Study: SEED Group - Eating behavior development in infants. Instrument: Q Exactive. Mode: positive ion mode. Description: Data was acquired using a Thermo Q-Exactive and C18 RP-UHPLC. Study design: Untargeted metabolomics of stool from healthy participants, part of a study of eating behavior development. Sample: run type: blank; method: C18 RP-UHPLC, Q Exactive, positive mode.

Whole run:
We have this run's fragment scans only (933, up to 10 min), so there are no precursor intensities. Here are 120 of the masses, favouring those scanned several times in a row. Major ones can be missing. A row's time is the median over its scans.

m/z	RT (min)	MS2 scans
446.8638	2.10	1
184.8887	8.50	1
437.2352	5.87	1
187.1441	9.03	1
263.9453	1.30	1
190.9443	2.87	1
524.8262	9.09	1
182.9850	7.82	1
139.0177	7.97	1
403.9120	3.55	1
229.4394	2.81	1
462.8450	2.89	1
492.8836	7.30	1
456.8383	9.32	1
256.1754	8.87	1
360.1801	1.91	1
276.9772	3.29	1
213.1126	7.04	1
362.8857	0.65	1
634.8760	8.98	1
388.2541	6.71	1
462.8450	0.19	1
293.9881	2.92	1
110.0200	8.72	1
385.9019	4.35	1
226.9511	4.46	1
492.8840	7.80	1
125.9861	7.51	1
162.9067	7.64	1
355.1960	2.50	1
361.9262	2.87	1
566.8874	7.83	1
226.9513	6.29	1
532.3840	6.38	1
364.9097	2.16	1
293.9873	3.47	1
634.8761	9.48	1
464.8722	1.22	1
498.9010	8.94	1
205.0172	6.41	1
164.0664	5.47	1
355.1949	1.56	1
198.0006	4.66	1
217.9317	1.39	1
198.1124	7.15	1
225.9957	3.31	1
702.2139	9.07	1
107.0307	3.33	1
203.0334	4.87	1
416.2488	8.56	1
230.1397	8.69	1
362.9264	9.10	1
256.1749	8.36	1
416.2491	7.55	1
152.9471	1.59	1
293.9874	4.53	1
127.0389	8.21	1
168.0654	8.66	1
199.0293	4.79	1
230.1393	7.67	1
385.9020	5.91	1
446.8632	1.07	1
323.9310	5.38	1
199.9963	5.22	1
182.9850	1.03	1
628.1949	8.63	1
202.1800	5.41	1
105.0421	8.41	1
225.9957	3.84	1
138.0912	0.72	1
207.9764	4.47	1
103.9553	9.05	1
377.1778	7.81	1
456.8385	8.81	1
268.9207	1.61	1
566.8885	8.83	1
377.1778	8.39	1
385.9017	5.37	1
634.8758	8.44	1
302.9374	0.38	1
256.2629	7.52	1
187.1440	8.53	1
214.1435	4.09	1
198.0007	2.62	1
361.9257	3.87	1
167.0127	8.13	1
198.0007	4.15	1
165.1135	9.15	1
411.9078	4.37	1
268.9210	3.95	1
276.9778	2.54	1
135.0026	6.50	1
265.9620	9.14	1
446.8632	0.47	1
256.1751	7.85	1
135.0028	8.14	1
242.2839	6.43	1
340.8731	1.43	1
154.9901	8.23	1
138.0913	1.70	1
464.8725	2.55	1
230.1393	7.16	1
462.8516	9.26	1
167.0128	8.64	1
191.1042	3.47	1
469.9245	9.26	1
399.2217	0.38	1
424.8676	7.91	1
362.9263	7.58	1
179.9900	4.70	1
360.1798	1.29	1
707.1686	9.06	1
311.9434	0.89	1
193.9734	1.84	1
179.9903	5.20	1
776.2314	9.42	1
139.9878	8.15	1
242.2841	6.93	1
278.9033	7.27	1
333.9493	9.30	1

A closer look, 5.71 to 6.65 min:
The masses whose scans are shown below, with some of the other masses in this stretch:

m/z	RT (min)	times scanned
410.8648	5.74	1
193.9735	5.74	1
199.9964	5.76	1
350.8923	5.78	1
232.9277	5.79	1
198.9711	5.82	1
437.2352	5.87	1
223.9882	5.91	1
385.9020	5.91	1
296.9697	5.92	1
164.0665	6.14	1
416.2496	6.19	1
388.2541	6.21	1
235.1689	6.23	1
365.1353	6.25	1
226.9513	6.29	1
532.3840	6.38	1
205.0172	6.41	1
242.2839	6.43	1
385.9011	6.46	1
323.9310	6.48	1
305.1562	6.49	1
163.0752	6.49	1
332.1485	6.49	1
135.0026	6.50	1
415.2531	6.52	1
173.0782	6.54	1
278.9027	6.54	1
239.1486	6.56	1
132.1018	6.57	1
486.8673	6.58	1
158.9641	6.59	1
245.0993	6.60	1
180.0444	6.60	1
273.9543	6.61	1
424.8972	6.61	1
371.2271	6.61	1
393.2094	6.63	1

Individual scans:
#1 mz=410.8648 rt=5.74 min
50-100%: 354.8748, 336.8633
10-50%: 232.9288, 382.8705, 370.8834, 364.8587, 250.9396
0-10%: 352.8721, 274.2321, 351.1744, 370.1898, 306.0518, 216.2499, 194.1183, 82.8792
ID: Reads as inorganic or metal-containing ion. (p = 0.80)

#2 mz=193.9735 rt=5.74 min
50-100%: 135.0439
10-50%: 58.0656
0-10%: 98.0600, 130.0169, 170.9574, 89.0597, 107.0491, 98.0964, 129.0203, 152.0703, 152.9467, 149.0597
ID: No confident match or formula.

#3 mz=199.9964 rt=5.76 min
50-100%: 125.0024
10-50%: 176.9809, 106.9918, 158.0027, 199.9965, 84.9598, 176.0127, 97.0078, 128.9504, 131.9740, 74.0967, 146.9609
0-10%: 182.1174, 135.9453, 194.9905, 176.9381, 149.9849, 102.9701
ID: Not annotated.

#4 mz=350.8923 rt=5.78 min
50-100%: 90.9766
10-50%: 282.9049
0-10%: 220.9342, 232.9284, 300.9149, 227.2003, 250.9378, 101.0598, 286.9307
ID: Reads as inorganic or metal-containing ion. (p = 0.80)

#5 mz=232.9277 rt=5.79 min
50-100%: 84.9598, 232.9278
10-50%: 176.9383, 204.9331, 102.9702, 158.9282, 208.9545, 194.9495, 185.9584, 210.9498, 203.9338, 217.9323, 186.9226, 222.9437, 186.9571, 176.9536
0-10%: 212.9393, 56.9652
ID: Reads as inorganic or metal-containing ion. (p = 0.80)

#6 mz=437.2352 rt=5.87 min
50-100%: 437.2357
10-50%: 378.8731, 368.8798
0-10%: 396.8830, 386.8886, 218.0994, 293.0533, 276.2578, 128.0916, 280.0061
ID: The ion is C18H38NaO10+. This ion alone may not settle the call.

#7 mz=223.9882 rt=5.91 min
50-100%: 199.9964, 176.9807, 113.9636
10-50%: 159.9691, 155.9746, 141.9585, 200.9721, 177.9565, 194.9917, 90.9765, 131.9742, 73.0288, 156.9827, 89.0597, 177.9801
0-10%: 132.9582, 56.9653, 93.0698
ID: Reads as inorganic or metal-containing ion. (p = 0.80)

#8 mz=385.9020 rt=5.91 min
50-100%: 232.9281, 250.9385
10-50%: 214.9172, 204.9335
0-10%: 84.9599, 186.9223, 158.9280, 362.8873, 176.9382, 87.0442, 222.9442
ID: Reads as inorganic or metal-containing ion. (p = 0.80)

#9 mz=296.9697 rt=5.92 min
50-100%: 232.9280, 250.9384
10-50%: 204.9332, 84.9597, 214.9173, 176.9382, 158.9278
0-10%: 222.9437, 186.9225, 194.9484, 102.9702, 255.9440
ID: Reads as inorganic or metal-containing ion. (p = 0.80)

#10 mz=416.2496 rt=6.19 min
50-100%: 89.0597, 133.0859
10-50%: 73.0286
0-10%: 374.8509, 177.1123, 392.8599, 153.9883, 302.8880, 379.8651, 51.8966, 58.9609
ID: Likely formula C17H34O10 ([M+NH4]+, ion C17H38NO10+). (p = 0.89). Class: Carboxylic acids and derivatives.
Peak formulas, by exact mass:
73.0286 C3H5O2+
89.0597 C4H9O2+
133.0859 C6H13O3+
177.1123 C8H17O4+
Possible structures for C17H34O10 [M+NH4]+ (probability):
O=COCCOCCOCCOCCOCCOCCOCCOCCO (in silico) (0.21)
not listed (0.79)

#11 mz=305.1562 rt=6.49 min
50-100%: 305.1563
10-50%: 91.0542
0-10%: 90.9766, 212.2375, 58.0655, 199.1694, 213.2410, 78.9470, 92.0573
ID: Ion formula probably C12H26NaO7+. This ion alone may not settle the call.

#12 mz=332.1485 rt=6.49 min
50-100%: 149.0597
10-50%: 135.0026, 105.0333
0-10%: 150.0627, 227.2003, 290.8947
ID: Tentatively Diethylene glycol dibenzoate, O=C(OCCOCCOC(=O)c1ccccc1)c1ccccc1 (C18H18O5, [M+NH4]+). The call may need more than this one scan. (p = 0.57).
Peak formulas, by exact mass:
105.0333 C7H5O+
149.0597 C9H9O2+ loss of C9H13NO3
Possible structures for C18H18O5 [M+NH4]+ (probability):
Diethylene glycol dibenzoate, O=C(OCCOCCOC(=O)c1ccccc1)c1ccccc1 (0.57)
not listed (0.43)

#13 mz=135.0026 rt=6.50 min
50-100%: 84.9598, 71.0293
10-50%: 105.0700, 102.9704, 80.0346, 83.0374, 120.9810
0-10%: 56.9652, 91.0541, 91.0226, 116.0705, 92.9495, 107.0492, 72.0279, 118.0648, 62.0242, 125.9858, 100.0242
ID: No annotation.

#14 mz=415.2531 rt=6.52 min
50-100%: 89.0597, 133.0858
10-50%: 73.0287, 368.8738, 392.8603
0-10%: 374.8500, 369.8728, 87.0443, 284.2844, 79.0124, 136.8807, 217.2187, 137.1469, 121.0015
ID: [M+H]+ of C18H38O10, probably Nonaethylene glycol, OCCOCCOCCOCCOCCOCCOCCOCCOCCO. (p = 0.86). Class: Organooxygen compounds. This scan alone may not settle the call.
Peak formulas, by exact mass:
73.0287 C3H5O2+
87.0443 C4H7O2+
89.0597 C4H9O2+ (*CCOCCO)
133.0858 C6H13O3+ (*CCOCCOCCO)
Possible structures for C18H38O10 [M+H]+ (probability):
Nonaethylene glycol, OCCOCCOCCOCCOCCOCCOCCOCCOCCO (0.86)
not listed (0.14)

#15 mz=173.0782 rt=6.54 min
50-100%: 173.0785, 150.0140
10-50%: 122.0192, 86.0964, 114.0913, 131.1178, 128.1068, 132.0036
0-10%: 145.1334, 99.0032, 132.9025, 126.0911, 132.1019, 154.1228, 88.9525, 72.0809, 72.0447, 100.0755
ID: Unknown.

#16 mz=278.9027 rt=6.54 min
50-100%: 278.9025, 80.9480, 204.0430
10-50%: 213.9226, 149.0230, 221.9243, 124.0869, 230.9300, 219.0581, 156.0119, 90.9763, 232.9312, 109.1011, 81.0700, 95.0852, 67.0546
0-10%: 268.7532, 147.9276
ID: Fragments with one fitting formula: 67.0546 C5H7+.

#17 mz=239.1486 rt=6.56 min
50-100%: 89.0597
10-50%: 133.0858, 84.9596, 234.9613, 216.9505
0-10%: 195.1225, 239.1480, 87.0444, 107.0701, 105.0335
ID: [M+H]+ of C10H22O6, probably pentaethylene glycol, OCCOCCOCCOCCOCCO. (p = 0.87). Class: Organooxygen compounds.
Peak formulas, by exact mass:
89.0597 C4H9O2+ (*CCOCCO)
133.0858 C6H13O3+ (*CCOCCOCCO)
195.1225 C8H19O5+ loss of C2H4O
239.1480 precursor
Possible structures for C10H22O6 [M+H]+ (probability):
pentaethylene glycol, OCCOCCOCCOCCOCCO (0.87)
not listed (0.13)

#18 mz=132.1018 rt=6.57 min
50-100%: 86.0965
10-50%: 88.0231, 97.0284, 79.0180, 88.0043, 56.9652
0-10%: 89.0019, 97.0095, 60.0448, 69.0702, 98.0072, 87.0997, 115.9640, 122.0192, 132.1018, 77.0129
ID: Likely formula C6H13NO2 ([M+H]+, ion C6H14NO2+). Some main peaks are unassigned, so the spectrum may be mixed.

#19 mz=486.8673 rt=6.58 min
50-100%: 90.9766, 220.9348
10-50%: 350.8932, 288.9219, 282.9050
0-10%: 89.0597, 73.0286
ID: Reads as inorganic or metal-containing ion. (p = 0.80)

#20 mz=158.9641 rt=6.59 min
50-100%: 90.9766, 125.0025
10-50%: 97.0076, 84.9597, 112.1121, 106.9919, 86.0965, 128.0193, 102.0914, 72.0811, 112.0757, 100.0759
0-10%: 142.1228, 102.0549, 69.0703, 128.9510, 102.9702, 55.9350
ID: No confident match or formula.

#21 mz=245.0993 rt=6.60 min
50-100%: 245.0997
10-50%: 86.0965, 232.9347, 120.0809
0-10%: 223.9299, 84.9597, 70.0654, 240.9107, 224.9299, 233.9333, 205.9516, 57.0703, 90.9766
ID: Fragments with one fitting formula: 120.0809 C8H10N+, 86.0965 C5H12N+, 70.0654 C4H8N+, 57.0703 C4H9+. Commonly read as 120.0809 (phenylalanine immonium), 86.0965 (leucine or isoleucine immonium), 70.0654 (proline immonium), though other structures fit.

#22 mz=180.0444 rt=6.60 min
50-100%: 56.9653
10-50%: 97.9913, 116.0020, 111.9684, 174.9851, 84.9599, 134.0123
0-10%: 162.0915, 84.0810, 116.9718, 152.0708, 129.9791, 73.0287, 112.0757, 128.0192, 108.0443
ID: Likely calcium adduct ion: CaC6H10N3O+. (p = 0.52)

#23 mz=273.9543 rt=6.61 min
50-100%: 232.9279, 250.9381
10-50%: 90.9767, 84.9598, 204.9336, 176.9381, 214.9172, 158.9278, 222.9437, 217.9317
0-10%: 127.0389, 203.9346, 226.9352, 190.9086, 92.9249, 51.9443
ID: Reads as inorganic or metal-containing ion. (p = 0.80)

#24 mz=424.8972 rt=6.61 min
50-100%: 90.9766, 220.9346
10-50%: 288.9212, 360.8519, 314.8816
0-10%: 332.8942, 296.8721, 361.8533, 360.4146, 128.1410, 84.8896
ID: Reads as inorganic or metal-containing ion. This scan alone may not settle the call. (p = 0.69)

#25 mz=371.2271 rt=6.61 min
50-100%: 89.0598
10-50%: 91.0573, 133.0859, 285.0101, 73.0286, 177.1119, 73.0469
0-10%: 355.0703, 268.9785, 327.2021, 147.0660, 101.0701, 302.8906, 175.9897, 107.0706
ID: [M+H]+ of C16H34O9, probably Octaethylene glycol, OCCOCCOCCOCCOCCOCCOCCOCCO. (p = 0.89). Class: Organooxygen compounds.
Peak formulas, by exact mass:
73.0286 C3H5O2+
89.0598 C4H9O2+ (*CCOCCO)
133.0859 C6H13O3+ (*CCOCCOCCO)
177.1119 C8H17O4+ (*CCOCCOCCOCCO)
Possible structures for C16H34O9 [M+H]+ (probability):
Octaethylene glycol, OCCOCCOCCOCCOCCOCCOCCOCCO (0.89)
not listed (0.11)

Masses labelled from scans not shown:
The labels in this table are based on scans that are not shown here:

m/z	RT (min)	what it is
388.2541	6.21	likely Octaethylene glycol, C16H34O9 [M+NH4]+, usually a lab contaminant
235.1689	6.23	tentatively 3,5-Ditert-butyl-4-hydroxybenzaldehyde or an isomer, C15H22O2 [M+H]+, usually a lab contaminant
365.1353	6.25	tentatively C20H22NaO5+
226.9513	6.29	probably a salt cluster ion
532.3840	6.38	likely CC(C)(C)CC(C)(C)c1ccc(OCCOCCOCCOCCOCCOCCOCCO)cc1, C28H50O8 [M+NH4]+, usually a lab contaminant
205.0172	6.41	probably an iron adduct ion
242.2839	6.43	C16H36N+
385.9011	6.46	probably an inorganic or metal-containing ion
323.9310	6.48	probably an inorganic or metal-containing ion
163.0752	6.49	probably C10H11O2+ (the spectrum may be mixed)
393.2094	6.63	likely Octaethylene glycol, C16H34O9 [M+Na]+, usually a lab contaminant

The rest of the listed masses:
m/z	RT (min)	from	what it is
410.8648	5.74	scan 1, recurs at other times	probably an inorganic or metal-containing ion (perhaps background, or a peak's tail)
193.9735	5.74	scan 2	not assigned
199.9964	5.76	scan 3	not assigned
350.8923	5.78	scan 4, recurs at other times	probably an inorganic or metal-containing ion (perhaps background, or a peak's tail)
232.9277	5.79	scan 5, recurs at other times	probably an inorganic or metal-containing ion (perhaps background, or a peak's tail)
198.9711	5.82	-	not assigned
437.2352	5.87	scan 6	probably C18H38NaO10+
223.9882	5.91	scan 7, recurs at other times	probably an inorganic or metal-containing ion (perhaps background, or a peak's tail)
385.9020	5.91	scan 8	probably an inorganic or metal-containing ion
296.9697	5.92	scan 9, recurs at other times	probably an inorganic or metal-containing ion (perhaps background, or a peak's tail)
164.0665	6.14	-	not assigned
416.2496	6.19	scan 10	probably C17H34O10 [M+NH4]+
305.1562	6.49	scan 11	tentatively C12H26NaO7+
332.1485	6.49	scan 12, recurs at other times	tentatively Diethylene glycol dibenzoate, C18H18O5 [M+NH4]+, usually a lab contaminant (perhaps background, or a peak's tail)
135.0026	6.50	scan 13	not assigned
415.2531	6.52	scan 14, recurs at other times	likely Nonaethylene glycol, C18H38O10 [M+H]+, usually a lab contaminant (perhaps background, or a peak's tail)
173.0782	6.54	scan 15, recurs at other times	not assigned (perhaps background, or a peak's tail)
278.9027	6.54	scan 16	not assigned
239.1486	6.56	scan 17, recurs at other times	likely pentaethylene glycol, C10H22O6 [M+H]+, usually a lab contaminant (perhaps background, or a peak's tail)
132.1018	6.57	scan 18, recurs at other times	probably C6H13NO2 [M+H]+ (the spectrum may be mixed) (perhaps background, or a peak's tail)
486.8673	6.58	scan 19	probably an inorganic or metal-containing ion
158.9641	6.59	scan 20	not assigned
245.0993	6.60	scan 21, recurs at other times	not assigned (perhaps background, or a peak's tail)
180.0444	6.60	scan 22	probably a calcium adduct ion
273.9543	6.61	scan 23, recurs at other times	probably an inorganic or metal-containing ion (perhaps background, or a peak's tail)
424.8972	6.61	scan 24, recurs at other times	probably an inorganic or metal-containing ion (perhaps background, or a peak's tail)
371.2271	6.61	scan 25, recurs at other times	likely Octaethylene glycol, C16H34O9 [M+H]+, usually a lab contaminant (perhaps background, or a peak's tail)